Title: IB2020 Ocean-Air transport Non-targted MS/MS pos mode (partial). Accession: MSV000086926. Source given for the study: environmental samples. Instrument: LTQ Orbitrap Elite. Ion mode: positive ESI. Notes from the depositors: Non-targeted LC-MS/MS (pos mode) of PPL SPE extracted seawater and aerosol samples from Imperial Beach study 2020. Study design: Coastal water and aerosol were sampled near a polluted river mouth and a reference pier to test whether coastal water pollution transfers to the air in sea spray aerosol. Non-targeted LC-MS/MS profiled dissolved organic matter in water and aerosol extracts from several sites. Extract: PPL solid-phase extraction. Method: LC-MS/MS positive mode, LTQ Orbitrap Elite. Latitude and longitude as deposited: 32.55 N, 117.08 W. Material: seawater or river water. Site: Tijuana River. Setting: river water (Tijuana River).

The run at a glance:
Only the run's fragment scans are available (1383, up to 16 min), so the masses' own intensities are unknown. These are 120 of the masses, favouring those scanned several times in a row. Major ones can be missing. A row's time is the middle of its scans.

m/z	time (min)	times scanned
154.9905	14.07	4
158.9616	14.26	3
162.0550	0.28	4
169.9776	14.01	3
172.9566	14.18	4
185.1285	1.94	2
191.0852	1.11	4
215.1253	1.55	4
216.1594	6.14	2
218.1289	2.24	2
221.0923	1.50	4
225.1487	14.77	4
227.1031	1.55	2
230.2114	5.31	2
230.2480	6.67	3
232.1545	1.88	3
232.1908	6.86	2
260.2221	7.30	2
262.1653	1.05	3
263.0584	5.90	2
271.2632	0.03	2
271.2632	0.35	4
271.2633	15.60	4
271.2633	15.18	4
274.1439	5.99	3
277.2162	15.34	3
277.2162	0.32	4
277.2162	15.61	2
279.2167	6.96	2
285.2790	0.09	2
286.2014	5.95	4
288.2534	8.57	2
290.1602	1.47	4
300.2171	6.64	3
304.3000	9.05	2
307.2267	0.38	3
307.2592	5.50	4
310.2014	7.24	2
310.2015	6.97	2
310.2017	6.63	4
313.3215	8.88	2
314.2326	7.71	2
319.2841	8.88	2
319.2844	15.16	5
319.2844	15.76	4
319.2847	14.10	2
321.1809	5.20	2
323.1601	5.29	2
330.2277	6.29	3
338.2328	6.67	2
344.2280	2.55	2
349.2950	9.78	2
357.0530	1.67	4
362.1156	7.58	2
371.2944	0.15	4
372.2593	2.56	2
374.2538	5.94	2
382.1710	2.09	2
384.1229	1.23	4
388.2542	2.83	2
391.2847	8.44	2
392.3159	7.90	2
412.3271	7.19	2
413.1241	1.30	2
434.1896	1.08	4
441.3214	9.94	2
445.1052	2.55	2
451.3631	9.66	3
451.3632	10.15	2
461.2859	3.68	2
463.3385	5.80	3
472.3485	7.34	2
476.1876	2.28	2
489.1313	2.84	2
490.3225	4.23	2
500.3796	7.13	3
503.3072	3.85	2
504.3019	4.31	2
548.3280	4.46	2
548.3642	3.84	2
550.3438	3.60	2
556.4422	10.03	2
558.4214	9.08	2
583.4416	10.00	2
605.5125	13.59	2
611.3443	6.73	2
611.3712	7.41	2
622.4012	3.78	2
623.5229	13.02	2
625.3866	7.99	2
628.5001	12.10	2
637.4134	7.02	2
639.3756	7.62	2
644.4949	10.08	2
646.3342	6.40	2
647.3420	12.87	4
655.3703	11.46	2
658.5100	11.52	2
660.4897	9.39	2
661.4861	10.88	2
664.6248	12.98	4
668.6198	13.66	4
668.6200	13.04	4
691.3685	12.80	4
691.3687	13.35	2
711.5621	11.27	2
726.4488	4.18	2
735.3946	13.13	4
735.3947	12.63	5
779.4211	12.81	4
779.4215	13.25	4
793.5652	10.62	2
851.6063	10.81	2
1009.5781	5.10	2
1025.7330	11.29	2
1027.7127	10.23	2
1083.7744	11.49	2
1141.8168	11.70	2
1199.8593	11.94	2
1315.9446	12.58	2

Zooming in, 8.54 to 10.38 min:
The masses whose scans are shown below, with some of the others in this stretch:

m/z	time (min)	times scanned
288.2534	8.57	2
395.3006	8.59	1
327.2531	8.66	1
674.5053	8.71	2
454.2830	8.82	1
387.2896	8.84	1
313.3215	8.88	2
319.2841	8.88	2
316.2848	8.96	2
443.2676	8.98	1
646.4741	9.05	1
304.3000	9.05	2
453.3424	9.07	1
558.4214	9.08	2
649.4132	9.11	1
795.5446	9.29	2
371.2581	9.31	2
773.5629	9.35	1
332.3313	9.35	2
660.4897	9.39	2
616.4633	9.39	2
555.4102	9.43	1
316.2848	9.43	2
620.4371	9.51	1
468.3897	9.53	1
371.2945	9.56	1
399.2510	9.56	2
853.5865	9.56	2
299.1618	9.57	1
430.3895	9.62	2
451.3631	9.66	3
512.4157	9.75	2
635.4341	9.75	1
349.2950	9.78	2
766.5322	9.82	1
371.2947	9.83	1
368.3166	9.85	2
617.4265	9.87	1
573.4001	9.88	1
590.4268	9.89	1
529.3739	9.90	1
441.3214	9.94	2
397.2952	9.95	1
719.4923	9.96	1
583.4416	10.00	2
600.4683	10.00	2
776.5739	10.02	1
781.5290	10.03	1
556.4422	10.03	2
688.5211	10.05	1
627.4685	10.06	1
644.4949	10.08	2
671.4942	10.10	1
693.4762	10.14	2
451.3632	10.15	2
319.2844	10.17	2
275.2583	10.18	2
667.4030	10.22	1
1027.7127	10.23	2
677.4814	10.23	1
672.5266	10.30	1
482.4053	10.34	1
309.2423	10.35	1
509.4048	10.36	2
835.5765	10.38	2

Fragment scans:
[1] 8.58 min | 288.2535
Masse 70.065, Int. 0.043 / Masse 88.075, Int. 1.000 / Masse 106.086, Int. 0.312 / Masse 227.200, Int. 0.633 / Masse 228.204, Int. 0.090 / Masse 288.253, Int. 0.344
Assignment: Lauryl diethanolamide, CCCCCCCCCCCC(=O)N(CCO)CCO or a close isomer (C16H33NO3, [M+H]+). (p = 0.96). Likely class: Fatty Acyls.
Fragment ions: 70.065 C4H8N+ | 88.075 C4H10NO+ | 106.086 C4H12NO2+ | 227.200 C14H27O2+ | 288.253 precursor
Possible structures for C16H33NO3 [M+H]+ (probability): 0.15 Lauryl diethanolamide, CCCCCCCCCCCC(=O)N(CCO)CCO | 0.85 not listed

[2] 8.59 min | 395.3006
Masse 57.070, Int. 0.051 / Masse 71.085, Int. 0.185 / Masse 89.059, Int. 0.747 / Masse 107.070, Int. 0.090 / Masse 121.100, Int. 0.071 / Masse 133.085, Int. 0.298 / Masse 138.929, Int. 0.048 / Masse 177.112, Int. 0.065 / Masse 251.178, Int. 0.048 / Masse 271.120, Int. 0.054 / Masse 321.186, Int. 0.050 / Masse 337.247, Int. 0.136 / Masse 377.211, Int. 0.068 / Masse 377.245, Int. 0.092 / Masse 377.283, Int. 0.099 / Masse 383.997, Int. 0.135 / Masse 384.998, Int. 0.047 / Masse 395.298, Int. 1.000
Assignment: Likely formula C20H42O7 ([M+H]+, ion C20H43O7+). (p = 0.75). Likely class: Organooxygen compounds.
Fragment ions: 57.070 C4H9+ | 71.085 C5H11+ | 89.059 C4H9O2+ | 107.070 C4H11O3+ | 121.100 C9H13+ | 133.085 C6H13O3+ | 177.112 C8H17O4+ | 395.298 precursor
Possible structures for C20H42O7 [M+H]+ (probability): 0.07 CCCCCCCCOCCOCCOCCOCCOCCOCCO | 0.03 CCCCCCCCC(O)COCCOCCOCCOCCOCCO | 0.90 not listed

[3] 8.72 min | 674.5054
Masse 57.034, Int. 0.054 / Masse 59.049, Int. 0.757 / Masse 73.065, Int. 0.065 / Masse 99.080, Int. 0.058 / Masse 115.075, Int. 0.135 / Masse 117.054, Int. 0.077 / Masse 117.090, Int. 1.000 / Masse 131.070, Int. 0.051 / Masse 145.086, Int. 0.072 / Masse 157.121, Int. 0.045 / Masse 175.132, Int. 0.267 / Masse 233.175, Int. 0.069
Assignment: [M+NH4]+ of C33H68O12: PPG (11), CC(O)COC(C)COC(C)COC(C)COC(C)COC(C)COC(C)COC(C)COC(C)COC(C)COC(C)CO. (p = 0.92). Likely class: Organooxygen compounds.
Fragment ions: 57.034 C3H5O+ | 59.049 C3H7O+ | 73.065 C4H9O+ | 99.080 C6H11O+ | 115.075 C6H11O2+ | 117.054 C5H9O3+ | 117.090 C6H13O2+ | 131.070 C6H11O3+ | 145.086 C7H13O3+ | 157.121 C9H17O2+ | 175.132 C9H19O3+
Possible structures for C33H68O12 [M+NH4]+ (probability): 0.92 PPG (11), CC(O)COC(C)COC(C)COC(C)COC(C)COC(C)COC(C)COC(C)COC(C)COC(C)COC(C)CO | 0.08 not listed

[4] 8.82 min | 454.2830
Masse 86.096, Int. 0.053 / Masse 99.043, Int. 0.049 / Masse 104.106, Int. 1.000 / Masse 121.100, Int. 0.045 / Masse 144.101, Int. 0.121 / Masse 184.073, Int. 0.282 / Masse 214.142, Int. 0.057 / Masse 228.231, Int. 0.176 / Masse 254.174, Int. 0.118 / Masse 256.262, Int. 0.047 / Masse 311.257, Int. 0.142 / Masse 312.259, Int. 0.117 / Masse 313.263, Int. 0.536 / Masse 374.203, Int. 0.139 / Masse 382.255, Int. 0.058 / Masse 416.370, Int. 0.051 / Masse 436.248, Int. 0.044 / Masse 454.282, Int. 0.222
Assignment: Precursor loses C2H8NO4P to 313.263. Fragments with one fitting formula: 144.101 C7H14NO2+, 104.106 C5H14NO+, 86.096 C5H12N+. Commonly read as 104.106 (choline), though other structures fit. No formula scored well. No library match.

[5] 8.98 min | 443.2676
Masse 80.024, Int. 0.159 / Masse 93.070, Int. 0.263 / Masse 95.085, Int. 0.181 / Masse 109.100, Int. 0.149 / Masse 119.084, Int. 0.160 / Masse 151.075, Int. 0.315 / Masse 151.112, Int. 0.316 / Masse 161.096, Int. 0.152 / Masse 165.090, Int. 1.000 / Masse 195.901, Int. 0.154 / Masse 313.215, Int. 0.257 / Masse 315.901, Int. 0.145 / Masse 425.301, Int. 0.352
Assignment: Fragments with one fitting formula: 165.090 C10H13O2+, 151.075 C9H11O2+, 109.100 C8H13+, 95.085 C7H11+, 93.070 C7H9+, 80.024 C3H2N3+. No formula scored well. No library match.

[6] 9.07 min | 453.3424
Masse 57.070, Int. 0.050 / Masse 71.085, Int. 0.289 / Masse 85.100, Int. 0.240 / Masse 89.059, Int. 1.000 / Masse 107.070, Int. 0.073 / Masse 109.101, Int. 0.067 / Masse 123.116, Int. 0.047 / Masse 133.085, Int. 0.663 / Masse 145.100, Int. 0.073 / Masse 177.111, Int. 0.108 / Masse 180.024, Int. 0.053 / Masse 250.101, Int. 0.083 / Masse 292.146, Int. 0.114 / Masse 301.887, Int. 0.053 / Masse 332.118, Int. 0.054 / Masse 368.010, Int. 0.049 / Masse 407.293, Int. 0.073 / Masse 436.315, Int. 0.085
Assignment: [M+H]+ of C23H48O8; best candidate, uncertain: CCCCCCCCCOCCOCCOCCOCCOCCOCCOCCO. (p = 0.51). Likely class: Organooxygen compounds.
Fragment ions: 57.070 C4H9+ | 71.085 C5H11+ | 85.100 C6H13+ | 89.059 C4H9O2+ | 107.070 C4H11O3+ | 109.101 C8H13+ | 123.116 C9H15+ | 133.085 C6H13O3+ | 145.100 C11H13+ | 177.111 C8H17O4+
Possible structures for C23H48O8 [M+H]+ (probability): 0.51 CCCCCCCCCOCCOCCOCCOCCOCCOCCOCCO | 0.03 CC(C)CCCCCCOCCOCCOCCOCCOCCOCCOCCO (in silico) | 0.46 not listed

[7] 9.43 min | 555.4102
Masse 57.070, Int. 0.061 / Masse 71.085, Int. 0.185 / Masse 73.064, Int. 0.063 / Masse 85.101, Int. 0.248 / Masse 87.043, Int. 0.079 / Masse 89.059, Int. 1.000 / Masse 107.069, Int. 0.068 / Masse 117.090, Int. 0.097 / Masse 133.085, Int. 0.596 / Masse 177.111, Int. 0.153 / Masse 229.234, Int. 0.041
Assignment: Tentatively CCCCCCCCCCOCCOCCOCCOCCOCCOCCOCCOCCOCCO or a related isomer (C28H58O10, [M+H]+). (p = 0.51). Likely class: Organooxygen compounds.
Fragment ions: 57.070 C4H9+ | 71.085 C5H11+ | 73.064 C4H9O+ | 85.101 C6H13+ | 87.043 C4H7O2+ | 89.059 C4H9O2+ | 107.069 C4H11O3+ | 117.090 C6H13O2+ | 133.085 C6H13O3+ | 177.111 C8H17O4+

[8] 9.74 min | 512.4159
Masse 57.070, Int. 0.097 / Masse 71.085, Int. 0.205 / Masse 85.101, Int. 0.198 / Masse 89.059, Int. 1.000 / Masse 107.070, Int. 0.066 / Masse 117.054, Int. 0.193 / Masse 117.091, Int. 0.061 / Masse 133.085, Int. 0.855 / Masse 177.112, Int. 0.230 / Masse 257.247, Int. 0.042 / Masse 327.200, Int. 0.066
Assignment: Tentatively Dodecylheptaglycol, CCCCCCCCCCCCOCCOCCOCCOCCOCCOCCOCCO or a related isomer (C26H54O8, [M+NH4]+). (p = 0.68). Likely class: Organooxygen compounds.
Fragment ions: 57.070 C4H9+ | 71.085 C5H11+ | 85.101 C6H13+ | 89.059 C4H9O2+ | 107.070 C4H11O3+ | 117.054 C5H9O3+ | 117.091 C6H13O2+ | 133.085 C6H13O3+ | 177.112 C8H17O4+ | 257.247 C16H33O2+ | 327.200 C14H31O8+

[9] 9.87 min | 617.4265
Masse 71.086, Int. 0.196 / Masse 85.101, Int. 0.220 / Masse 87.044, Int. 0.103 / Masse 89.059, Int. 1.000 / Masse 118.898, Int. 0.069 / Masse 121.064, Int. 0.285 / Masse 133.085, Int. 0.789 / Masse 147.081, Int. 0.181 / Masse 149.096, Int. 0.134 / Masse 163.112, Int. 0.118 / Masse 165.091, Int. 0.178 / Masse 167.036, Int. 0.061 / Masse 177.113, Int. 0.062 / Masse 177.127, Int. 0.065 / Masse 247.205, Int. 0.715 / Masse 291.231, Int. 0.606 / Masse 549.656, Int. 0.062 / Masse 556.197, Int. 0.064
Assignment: [M+H]+ of C33H60O10, probably Nonoxynol-9, CCCCCCCCCc1ccc(OCCOCCOCCOCCOCCOCCOCCOCCOCCO)cc1. (p = 0.73). Likely class: Phenol ethers.
Fragment ions: 71.086 C5H11+ (piece *CCCCC) | 85.101 C6H13+ (piece *CCCCCC) | 87.044 C4H7O2+ | 89.059 C4H9O2+ (piece *CCOCCO) | 121.064 C8H9O+ | 133.085 C6H13O3+ (piece *CCOCCOCCO) | 147.081 C10H11O+ | 163.112 C11H15O+ | 177.127 C12H17O+ | 247.205 C17H27O+ (piece *CCOc1ccc(CCCCCCCCC)cc1) | 291.231 C19H31O2+ (piece *CCOCCOc1ccc(CCCCCCCCC)cc1)
Possible structures for C33H60O10 [M+H]+ (probability): 0.73 Nonoxynol-9, CCCCCCCCCc1ccc(OCCOCCOCCOCCOCCOCCOCCOCCOCCO)cc1 | 0.04 CCC(C)CC(C)(CC)c1ccc(OCCOCCOCCOCCOCCOCCOCCOCCOCCO)cc1 | 0.23 not listed

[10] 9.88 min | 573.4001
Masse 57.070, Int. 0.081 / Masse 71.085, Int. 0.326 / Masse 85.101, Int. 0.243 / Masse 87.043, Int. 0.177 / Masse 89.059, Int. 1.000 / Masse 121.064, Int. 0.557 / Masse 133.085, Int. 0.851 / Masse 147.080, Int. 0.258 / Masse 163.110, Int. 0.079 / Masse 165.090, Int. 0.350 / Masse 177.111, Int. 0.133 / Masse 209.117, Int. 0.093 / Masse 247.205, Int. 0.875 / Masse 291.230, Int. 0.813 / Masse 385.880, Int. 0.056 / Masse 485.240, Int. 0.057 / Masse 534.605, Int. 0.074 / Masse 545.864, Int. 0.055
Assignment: Tentatively CCCCCCCCCc1ccc(OCCOCCOCCOCCOCCOCCOCCOCCO)cc1 or a related isomer (C31H56O9, [M+H]+). (p = 0.53). Likely class: Phenol ethers.
Fragment ions: 57.070 C4H9+ | 71.085 C5H11+ | 85.101 C6H13+ | 87.043 C4H7O2+ | 121.064 C8H9O+ | 147.080 C10H11O+ | 165.090 C10H13O2+ | 209.117 C12H17O3+ | 247.205 C17H27O+ | 291.230 C19H31O2+
Possible structures for C31H56O9 [M+H]+ (probability): 0.36 CCCCCCCCCc1ccc(OCCOCCOCCOCCOCCOCCOCCOCCO)cc1 | 0.04 CCCCCCC(C)(C)c1ccc(OCCOCCOCCOCCOCCOCCOCCOCCO)cc1 | 0.03 CCCCC(CCCC)c1ccc(OCCOCCOCCOCCOCCOCCOCCOCCO)cc1 | 0.57 not listed

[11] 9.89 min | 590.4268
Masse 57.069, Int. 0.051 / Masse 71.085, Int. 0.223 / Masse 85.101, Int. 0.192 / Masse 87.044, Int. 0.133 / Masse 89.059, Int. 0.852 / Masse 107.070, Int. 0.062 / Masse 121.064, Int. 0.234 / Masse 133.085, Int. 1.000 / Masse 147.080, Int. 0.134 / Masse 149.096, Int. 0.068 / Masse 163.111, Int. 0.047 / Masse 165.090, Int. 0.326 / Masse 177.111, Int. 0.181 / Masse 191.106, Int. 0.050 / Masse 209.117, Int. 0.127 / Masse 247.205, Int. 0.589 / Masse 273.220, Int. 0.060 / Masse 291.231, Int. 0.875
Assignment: Appears at about the same time as scan 10, and together they fit one molecule, C31H56O9, as [M+H]+ there and [M+NH4]+ here. Tentatively CCCCCCCCCc1ccc(OCCOCCOCCOCCOCCOCCOCCOCCO)cc1 or a related isomer (C31H56O9, [M+NH4]+). (p = 0.52). Likely class: Phenol ethers.
Fragment ions: 57.069 C4H9+ | 71.085 C5H11+ | 85.101 C6H13+ | 87.044 C4H7O2+ | 107.070 C4H11O3+ | 121.064 C8H9O+ | 147.080 C10H11O+ | 149.096 C10H13O+ | 163.111 C11H15O+ | 165.090 C10H13O2+ | 191.106 C12H15O2+ | 209.117 C12H17O3+ | 247.205 C17H27O+ | 273.220 C19H29O+ | 291.231 C19H31O2+
Possible structures for C31H56O9 [M+NH4]+ (probability): 0.30 CCCCCCCCCc1ccc(OCCOCCOCCOCCOCCOCCOCCOCCO)cc1 | 0.20 CCCCCCC(C)(C)c1ccc(OCCOCCOCCOCCOCCOCCOCCOCCO)cc1 | 0.50 not listed

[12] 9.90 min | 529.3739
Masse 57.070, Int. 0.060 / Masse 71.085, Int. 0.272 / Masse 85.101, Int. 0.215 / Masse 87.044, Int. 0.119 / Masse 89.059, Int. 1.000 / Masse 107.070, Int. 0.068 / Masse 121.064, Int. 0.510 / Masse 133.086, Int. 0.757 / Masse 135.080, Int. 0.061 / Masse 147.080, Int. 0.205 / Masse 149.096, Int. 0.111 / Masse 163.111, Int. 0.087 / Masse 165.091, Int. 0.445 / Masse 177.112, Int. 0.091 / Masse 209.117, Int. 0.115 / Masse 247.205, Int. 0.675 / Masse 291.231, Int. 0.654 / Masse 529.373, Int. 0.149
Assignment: Likely formula C29H52O8 ([M+H]+, ion C29H53O8+). (p = 0.96).
Fragment ions: 57.070 C4H9+ | 71.085 C5H11+ | 85.101 C6H13+ | 87.044 C4H7O2+ | 107.070 C4H11O3+ | 121.064 C8H9O+ | 135.080 C9H11O+ | 147.080 C10H11O+ | 149.096 C10H13O+ | 163.111 C11H15O+ | 165.091 C10H13O2+ | 209.117 C12H17O3+ | 247.205 C17H27O+ | 291.231 C19H31O2+ | 529.373 precursor
Possible structures for C29H52O8 [M+H]+ (probability): 0.22 CCCCCCCCCc1ccc(OCCOCCOCCOCCOCCOCCOCCO)cc1 | 0.15 CCCCCCC(C)(C)c1ccc(OCCOCCOCCOCCOCCOCCOCCO)cc1 | 0.63 not listed

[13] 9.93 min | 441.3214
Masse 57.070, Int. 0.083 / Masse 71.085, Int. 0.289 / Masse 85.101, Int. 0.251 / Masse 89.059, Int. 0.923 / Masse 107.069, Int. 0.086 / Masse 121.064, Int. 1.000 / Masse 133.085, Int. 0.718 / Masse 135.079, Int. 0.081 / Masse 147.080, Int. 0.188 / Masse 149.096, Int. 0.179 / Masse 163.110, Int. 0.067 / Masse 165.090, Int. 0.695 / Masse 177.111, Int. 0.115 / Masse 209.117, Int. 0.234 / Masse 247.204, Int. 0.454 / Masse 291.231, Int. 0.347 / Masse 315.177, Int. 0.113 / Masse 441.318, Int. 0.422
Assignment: Tentatively CCCCCCCCCc1ccc(OCCOCCOCCOCCOCCO)cc1 or a related isomer (C25H44O6, [M+H]+). (p = 0.52).
Fragment ions: 57.070 C4H9+ | 71.085 C5H11+ | 85.101 C6H13+ | 107.069 C4H11O3+ | 121.064 C8H9O+ | 135.079 C9H11O+ | 147.080 C10H11O+ | 149.096 C10H13O+ | 163.110 C11H15O+ | 165.090 C10H13O2+ | 209.117 C12H17O3+ | 247.204 C17H27O+ | 291.231 C19H31O2+ | 441.318 precursor
Possible structures for C25H44O6 [M+H]+ (probability): 0.28 CCCCCCCCCc1ccc(OCCOCCOCCOCCOCCO)cc1 | 0.14 CCCCCCC(C)(C)c1ccc(OCCOCCOCCOCCOCCO)cc1 | 0.58 not listed

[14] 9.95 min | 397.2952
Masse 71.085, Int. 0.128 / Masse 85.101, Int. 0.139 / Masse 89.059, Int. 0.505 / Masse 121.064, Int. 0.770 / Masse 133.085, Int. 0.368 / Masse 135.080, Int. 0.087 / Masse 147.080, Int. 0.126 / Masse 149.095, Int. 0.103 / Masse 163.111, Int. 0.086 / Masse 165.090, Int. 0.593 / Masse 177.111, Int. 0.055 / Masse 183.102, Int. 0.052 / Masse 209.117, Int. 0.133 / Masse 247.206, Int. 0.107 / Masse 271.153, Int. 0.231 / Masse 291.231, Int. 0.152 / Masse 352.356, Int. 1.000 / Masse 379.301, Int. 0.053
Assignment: Composition C23H41O5+; not identified further. (p = 1.00).
Fragment ions: 71.085 C5H11+ | 85.101 C6H13+ | 121.064 C8H9O+ | 135.080 C9H11O+ | 147.080 C10H11O+ | 149.095 C10H13O+ | 163.111 C11H15O+ | 165.090 C10H13O2+ | 183.102 C10H15O3+ | 209.117 C12H17O3+ | 271.153 C14H23O5+ | 291.231 C19H31O2+

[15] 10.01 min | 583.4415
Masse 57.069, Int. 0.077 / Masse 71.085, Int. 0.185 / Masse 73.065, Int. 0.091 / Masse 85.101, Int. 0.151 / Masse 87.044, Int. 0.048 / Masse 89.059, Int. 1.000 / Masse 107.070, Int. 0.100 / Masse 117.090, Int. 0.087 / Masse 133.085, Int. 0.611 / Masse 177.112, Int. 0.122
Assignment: Likely Polidocanol, CCCCCCCCCCCCOCCOCCOCCOCCOCCOCCOCCOCCOCCO or a close isomer (C30H62O10, [M+H]+). (p = 0.85). Likely class: Organooxygen compounds.
Fragment ions: 57.069 C4H9+ | 71.085 C5H11+ | 73.065 C4H9O+ | 85.101 C6H13+ | 87.044 C4H7O2+ | 89.059 C4H9O2+ | 107.070 C4H11O3+ | 117.090 C6H13O2+ | 133.085 C6H13O3+ | 177.112 C8H17O4+

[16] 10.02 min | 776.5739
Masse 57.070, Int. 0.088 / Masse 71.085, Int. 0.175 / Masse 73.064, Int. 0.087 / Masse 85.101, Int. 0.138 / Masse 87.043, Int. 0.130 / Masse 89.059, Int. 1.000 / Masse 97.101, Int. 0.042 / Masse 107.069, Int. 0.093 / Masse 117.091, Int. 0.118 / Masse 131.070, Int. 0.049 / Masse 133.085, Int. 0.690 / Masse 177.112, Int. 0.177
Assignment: Best ion formula, uncertain: C38H82NO14+. (p = 0.50). Likely class: Organooxygen compounds.
Fragment ions: 57.070 C4H9+ | 71.085 C5H11+ | 73.064 C4H9O+ | 85.101 C6H13+ | 87.043 C4H7O2+ | 89.059 C4H9O2+ | 97.101 C7H13+ | 107.069 C4H11O3+ | 117.091 C6H13O2+ | 131.070 C6H11O3+ | 133.085 C6H13O3+ | 177.112 C8H17O4+
Possible structures for C38H78O14 [M+NH4]+ (probability): 0.42 CCCCCCCCCCCCOCCOCCOCCOCCOCCOCCOCCOCCOCCOCCOCCOCCOCCO | 0.58 not listed

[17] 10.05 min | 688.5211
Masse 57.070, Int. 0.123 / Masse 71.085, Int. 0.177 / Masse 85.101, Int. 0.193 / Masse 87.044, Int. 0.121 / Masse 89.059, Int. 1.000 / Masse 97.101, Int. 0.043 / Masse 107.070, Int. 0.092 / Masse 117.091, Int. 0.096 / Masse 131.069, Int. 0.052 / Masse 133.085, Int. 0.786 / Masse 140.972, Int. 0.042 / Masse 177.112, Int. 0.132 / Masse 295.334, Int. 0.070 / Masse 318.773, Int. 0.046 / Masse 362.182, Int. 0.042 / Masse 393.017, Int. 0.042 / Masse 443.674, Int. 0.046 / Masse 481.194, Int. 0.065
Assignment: Tentatively CCCCCCCCCCCCOCCOCCOCCOCCOCCOCCOCCOCCOCCOCCOCCO or a related isomer (C34H70O12, [M+NH4]+). (p = 0.55). Likely class: Organooxygen compounds.
Fragment ions: 57.070 C4H9+ | 71.085 C5H11+ | 85.101 C6H13+ | 87.044 C4H7O2+ | 89.059 C4H9O2+ | 97.101 C7H13+ | 107.070 C4H11O3+ | 117.091 C6H13O2+ | 131.069 C6H11O3+ | 133.085 C6H13O3+ | 177.112 C8H17O4+ | 295.334 C21H43+

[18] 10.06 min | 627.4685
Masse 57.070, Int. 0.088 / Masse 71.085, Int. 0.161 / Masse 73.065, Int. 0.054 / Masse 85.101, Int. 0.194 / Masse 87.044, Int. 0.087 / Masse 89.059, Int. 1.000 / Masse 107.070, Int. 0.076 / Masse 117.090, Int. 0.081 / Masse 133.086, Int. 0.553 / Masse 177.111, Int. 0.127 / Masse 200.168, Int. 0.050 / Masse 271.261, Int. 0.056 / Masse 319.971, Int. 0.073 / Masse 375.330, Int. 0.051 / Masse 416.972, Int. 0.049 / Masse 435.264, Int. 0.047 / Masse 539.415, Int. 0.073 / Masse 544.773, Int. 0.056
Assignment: Tentatively CCCCCCCCCCCCOCCOCCOCCOCCOCCOCCOCCOCCOCCOCCO or a related isomer (C32H66O11, [M+H]+). (p = 0.52). Likely class: Organooxygen compounds.
Fragment ions: 57.070 C4H9+ | 71.085 C5H11+ | 73.065 C4H9O+ | 85.101 C6H13+ | 87.044 C4H7O2+ | 89.059 C4H9O2+ | 107.070 C4H11O3+ | 117.090 C6H13O2+ | 133.086 C6H13O3+ | 177.111 C8H17O4+

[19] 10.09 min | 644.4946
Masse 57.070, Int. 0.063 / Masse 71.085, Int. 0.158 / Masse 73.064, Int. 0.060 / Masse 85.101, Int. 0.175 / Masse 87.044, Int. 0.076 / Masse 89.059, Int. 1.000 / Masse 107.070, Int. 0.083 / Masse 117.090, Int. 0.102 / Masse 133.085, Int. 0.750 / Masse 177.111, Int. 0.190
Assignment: Appears at about the same time as scan 18, and together they fit one molecule, C32H66O11, as [M+H]+ there and [M+NH4]+ here. Tentatively CCCCCCCCCCCCOCCOCCOCCOCCOCCOCCOCCOCCOCCOCCO or a related isomer (C32H66O11, [M+NH4]+). (p = 0.52). Likely class: Organooxygen compounds.
Fragment ions: 57.070 C4H9+ | 71.085 C5H11+ | 73.064 C4H9O+ | 85.101 C6H13+ | 87.044 C4H7O2+ | 89.059 C4H9O2+ | 107.070 C4H11O3+ | 117.090 C6H13O2+ | 133.085 C6H13O3+ | 177.111 C8H17O4+

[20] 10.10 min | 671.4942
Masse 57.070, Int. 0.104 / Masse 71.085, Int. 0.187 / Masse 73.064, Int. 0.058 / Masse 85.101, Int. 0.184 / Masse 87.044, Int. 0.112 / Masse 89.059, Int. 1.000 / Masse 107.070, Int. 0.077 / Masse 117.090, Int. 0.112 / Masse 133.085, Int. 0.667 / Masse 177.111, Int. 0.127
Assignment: Comes out with scan 17, and the two masses fit one molecule, C34H70O12, as [M+NH4]+ there and [M+H]+ here. Tentatively CCCCCCCCCCCCOCCOCCOCCOCCOCCOCCOCCOCCOCCOCCOCCO or a related isomer (C34H70O12, [M+H]+). (p = 0.52). Likely class: Organooxygen compounds.
Fragment ions: 57.070 C4H9+ | 71.085 C5H11+ | 73.064 C4H9O+ | 85.101 C6H13+ | 87.044 C4H7O2+ | 89.059 C4H9O2+ | 107.070 C4H11O3+ | 117.090 C6H13O2+ | 133.085 C6H13O3+ | 177.111 C8H17O4+

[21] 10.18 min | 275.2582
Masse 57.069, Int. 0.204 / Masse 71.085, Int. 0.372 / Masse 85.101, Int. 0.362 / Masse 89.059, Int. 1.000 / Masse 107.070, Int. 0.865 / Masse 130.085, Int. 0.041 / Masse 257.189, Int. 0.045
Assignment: Tentatively 2-(2-dodecoxyethoxy)ethanol, CCCCCCCCCCCCOCCOCCO or a related isomer (C16H34O3, [M+H]+). (p = 0.70). Likely class: Organooxygen compounds.
Fragment ions: 57.069 C4H9+ | 71.085 C5H11+ | 85.101 C6H13+ | 107.070 C4H11O3+

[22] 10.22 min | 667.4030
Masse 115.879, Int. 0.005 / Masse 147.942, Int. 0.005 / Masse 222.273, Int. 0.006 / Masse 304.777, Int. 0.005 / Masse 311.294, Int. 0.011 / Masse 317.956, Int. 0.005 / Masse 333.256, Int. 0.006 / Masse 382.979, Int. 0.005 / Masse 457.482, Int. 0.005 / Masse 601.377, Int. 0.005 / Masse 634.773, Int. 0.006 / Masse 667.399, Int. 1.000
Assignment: Best ion formula, uncertain: C34H60NaO11+. This scan alone may not settle the call.

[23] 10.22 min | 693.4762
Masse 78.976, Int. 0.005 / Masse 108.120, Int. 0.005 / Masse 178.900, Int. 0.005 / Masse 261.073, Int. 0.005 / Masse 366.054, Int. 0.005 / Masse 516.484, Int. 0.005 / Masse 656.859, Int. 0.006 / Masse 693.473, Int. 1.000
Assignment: Composition C34H70NaO12+; not identified further. Another ion of the same compound would help confirm this.

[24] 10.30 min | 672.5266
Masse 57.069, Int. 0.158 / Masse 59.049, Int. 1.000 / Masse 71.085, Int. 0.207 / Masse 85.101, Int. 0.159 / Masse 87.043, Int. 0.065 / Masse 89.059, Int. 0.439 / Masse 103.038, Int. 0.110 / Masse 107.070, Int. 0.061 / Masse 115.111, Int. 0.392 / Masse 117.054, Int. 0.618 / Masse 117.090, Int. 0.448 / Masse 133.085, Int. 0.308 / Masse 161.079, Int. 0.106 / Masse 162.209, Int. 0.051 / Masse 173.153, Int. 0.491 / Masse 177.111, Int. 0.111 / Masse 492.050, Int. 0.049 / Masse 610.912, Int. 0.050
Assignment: Likely formula C34H70O11 ([M+NH4]+, ion C34H74NO11+). (p = 0.78). Likely class: Organooxygen compounds. This scan alone may not settle the call.
Fragment ions: 57.069 C4H9+ | 59.049 C3H7O+ | 71.085 C5H11+ | 85.101 C6H13+ | 87.043 C4H7O2+ | 89.059 C4H9O2+ | 103.038 C4H7O3+ | 107.070 C4H11O3+ | 115.111 C7H15O+ | 117.054 C5H9O3+ | 117.090 C6H13O2+ | 133.085 C6H13O3+ | 173.153 C10H21O2+ | 177.111 C8H17O4+
Possible structures for C34H70O11 [M+NH4]+ (probability): 0.17 CCCCOC(C)COC(C)COC(C)COC(C)COC(C)COC(C)COC(C)COC(C)COC(C)COC(C)CO | 0.11 CCCCOCC(C)OCC(C)OCC(C)OCC(C)OCC(C)OCC(C)OCC(C)OCC(C)OCC(C)OCC(C)O (in silico) | 0.72 not listed

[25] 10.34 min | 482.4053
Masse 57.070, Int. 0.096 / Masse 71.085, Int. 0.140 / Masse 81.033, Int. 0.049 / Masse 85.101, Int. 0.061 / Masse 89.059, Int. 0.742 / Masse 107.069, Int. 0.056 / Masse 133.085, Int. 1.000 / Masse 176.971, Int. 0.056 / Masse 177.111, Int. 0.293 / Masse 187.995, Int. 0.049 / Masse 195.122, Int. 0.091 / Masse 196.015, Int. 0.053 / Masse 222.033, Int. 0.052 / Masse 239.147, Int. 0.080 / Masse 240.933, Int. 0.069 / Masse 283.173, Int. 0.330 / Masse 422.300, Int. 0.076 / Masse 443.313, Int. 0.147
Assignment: Tentatively CCCCCCCCCCCCCOCCOCCOCCOCCOCCOCCO or a related isomer (C25H52O7, [M+NH4]+). (p = 0.51). Likely class: Organooxygen compounds.
Fragment ions: 57.070 C4H9+ | 71.085 C5H11+ | 81.033 C5H5O+ | 85.101 C6H13+ | 107.069 C4H11O3+ | 195.122 C8H19O5+ | 239.147 C10H23O6+ | 283.173 C12H27O7+
Possible structures for C25H52O7 [M+NH4]+ (probability): 0.30 CCCCCCCCCCCCCOCCOCCOCCOCCOCCOCCO | 0.70 not listed

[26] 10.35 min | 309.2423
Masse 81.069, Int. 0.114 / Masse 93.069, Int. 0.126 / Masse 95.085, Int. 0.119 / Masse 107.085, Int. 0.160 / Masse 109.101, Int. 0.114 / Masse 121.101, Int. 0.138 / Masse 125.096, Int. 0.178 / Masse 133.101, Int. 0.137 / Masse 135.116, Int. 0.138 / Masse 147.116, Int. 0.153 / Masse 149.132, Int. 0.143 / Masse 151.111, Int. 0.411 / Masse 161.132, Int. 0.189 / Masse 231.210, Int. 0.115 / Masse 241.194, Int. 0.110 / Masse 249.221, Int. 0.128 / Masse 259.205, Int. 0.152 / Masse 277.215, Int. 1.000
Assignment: Probably FA 18:3;O methyl ester, C19H32O3, as [M+H]+. (p = 0.74).
Fragment ions: 81.069 C6H9+ | 93.069 C7H9+ | 95.085 C7H11+ | 107.085 C8H11+ | 109.101 C8H13+ | 121.101 C9H13+ | 125.096 C8H13O+ | 133.101 C10H13+ | 135.116 C10H15+ | 147.116 C11H15+ | 149.132 C11H17+ | 151.111 C10H15O+ | 161.132 C12H17+ | 231.210 C17H27+ | 241.194 C18H25+ | 249.221 C17H29O+ | 259.205 C18H27O+ | 277.215 C18H29O2+

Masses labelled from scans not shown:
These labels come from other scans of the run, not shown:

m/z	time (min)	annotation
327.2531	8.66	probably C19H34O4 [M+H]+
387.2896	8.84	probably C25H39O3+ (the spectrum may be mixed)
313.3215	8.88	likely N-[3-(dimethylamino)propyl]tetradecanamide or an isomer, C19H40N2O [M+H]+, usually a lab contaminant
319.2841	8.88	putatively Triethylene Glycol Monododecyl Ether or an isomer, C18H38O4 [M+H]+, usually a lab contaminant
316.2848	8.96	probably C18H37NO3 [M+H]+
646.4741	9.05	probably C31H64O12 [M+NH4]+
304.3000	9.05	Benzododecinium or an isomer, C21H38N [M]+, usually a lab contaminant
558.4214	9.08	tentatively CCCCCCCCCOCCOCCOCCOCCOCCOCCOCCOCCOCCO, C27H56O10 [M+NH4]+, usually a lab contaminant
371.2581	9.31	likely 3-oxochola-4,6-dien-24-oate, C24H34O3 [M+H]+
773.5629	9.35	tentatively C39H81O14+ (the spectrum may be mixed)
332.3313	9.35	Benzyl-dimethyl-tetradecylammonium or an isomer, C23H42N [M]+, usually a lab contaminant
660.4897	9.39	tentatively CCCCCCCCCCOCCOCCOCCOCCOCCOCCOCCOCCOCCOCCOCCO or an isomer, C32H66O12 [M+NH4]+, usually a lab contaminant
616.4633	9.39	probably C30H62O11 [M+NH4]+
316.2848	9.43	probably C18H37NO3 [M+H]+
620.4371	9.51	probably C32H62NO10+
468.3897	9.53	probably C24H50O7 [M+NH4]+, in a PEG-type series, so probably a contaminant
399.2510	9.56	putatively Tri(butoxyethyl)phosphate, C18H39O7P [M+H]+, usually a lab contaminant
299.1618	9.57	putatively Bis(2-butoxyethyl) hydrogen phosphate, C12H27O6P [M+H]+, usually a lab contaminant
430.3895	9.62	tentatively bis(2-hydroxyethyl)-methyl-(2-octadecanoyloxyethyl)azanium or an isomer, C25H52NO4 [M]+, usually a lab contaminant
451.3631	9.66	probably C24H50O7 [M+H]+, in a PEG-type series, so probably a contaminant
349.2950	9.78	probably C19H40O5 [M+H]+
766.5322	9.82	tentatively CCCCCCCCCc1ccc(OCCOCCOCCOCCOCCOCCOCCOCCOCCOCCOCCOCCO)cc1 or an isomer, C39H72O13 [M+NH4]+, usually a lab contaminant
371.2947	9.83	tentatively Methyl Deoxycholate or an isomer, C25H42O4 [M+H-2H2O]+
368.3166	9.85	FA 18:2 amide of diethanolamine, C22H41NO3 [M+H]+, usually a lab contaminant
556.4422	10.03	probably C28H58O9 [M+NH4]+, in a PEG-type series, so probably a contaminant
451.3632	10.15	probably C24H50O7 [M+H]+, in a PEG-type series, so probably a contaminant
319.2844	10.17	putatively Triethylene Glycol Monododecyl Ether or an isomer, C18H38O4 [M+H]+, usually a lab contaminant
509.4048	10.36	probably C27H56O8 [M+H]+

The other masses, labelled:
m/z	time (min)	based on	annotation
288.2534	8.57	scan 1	Lauryl diethanolamide or an isomer, C16H33NO3 [M+H]+, usually a lab contaminant
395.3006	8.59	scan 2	probably C20H42O7 [M+H]+
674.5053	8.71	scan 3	PPG (11), C33H68O12 [M+NH4]+, usually a lab contaminant
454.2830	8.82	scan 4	unknown
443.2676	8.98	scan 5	unknown
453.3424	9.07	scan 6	tentatively CCCCCCCCCOCCOCCOCCOCCOCCOCCOCCO, C23H48O8 [M+H]+, usually a lab contaminant
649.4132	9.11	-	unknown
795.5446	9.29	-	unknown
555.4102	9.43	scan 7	tentatively CCCCCCCCCCOCCOCCOCCOCCOCCOCCOCCOCCOCCO or an isomer, C28H58O10 [M+H]+, usually a lab contaminant
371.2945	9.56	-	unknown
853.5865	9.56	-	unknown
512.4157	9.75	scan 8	tentatively Dodecylheptaglycol or an isomer, C26H54O8 [M+NH4]+, usually a lab contaminant
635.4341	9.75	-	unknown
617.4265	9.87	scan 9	likely Nonoxynol-9, C33H60O10 [M+H]+, usually a lab contaminant
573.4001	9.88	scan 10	tentatively CCCCCCCCCc1ccc(OCCOCCOCCOCCOCCOCCOCCOCCO)cc1 or an isomer, C31H56O9 [M+H]+, usually a lab contaminant
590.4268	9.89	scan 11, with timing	probably [M+NH4]+ of the molecule that gives 573.4001 (tentatively CCCCCCCCCc1ccc(OCCOCCOCCOCCOCCOCCOCCOCCO)cc1 or an isomer), usually a lab contaminant
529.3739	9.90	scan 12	probably C29H52O8 [M+H]+, in a PEG-type series, so probably a contaminant
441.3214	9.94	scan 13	tentatively CCCCCCCCCc1ccc(OCCOCCOCCOCCOCCO)cc1 or an isomer, C25H44O6 [M+H]+, usually a lab contaminant
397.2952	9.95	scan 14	C23H41O5+, in a PEG-type series, so probably a contaminant
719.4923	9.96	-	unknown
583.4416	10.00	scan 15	likely Polidocanol or an isomer, C30H62O10 [M+H]+, usually a lab contaminant
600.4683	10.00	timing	probably [M+NH4]+ of the molecule that gives 583.4416 (likely Polidocanol or an isomer), usually a lab contaminant
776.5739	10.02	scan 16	tentatively C38H82NO14+
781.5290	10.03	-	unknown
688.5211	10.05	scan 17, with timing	probably [M+NH4]+ of the molecule that gives 671.4942 (C34H70O12), usually a lab contaminant
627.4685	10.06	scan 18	tentatively CCCCCCCCCCCCOCCOCCOCCOCCOCCOCCOCCOCCOCCOCCO or an isomer, C32H66O11 [M+H]+, usually a lab contaminant
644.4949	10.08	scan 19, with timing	probably [M+NH4]+ of the molecule that gives 627.4685 (tentatively CCCCCCCCCCCCOCCOCCOCCOCCOCCOCCOCCOCCOCCOCCO or an isomer), usually a lab contaminant
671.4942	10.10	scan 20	tentatively CCCCCCCCCCCCOCCOCCOCCOCCOCCOCCOCCOCCOCCOCCOCCO or an isomer, C34H70O12 [M+H]+, usually a lab contaminant
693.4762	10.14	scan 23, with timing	probably [M+Na]+ of the molecule that gives 671.4942 (C34H70O12), usually a lab contaminant
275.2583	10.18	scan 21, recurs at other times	tentatively 2-(2-dodecoxyethoxy)ethanol or an isomer, C16H34O3 [M+H]+, usually a lab contaminant (perhaps background, or a peak's tail)
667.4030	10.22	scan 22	tentatively C34H60NaO11+
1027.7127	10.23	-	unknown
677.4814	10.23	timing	probably [M+Na]+ of the molecule that gives 672.5266 (C34H70O11)
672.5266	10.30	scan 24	probably C34H70O11 [M+NH4]+
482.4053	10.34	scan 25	tentatively CCCCCCCCCCCCCOCCOCCOCCOCCOCCOCCO or an isomer, C25H52O7 [M+NH4]+, usually a lab contaminant
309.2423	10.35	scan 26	likely FA 18:3;O methyl ester, C19H32O3 [M+H]+
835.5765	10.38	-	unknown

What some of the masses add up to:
- At 9.88 min, 2 masses probably come from one molecule, tentatively CCCCCCCCCc1ccc(OCCOCCOCCOCCOCCOCCOCCOCCO)cc1 or an isomer (C31H56O9), usually a lab contaminant: 573.4001 [M+H]+ and 590.4268 [M+NH4]+.
- At 10.00 min, 2 masses probably come from one molecule, likely Polidocanol or an isomer (C30H62O10), usually a lab contaminant: 583.4416 [M+H]+ and 600.4683 [M+NH4]+.
- At 10.06 min, 2 masses probably come from one molecule, tentatively CCCCCCCCCCCCOCCOCCOCCOCCOCCOCCOCCOCCOCCOCCO or an isomer (C32H66O11), usually a lab contaminant: 627.4685 [M+H]+ and 644.4949 [M+NH4]+.
- At 10.10 min, 3 masses probably come from one molecule, tentatively CCCCCCCCCCCCOCCOCCOCCOCCOCCOCCOCCOCCOCCOCCOCCO or an isomer (C34H70O12), usually a lab contaminant: 671.4942 [M+H]+, 693.4762 [M+Na]+ and 688.5211 [M+NH4]+.
- At 10.30 min, 2 masses probably come from one molecule, C34H70O11: 672.5266 [M+NH4]+ and 677.4814 [M+Na]+.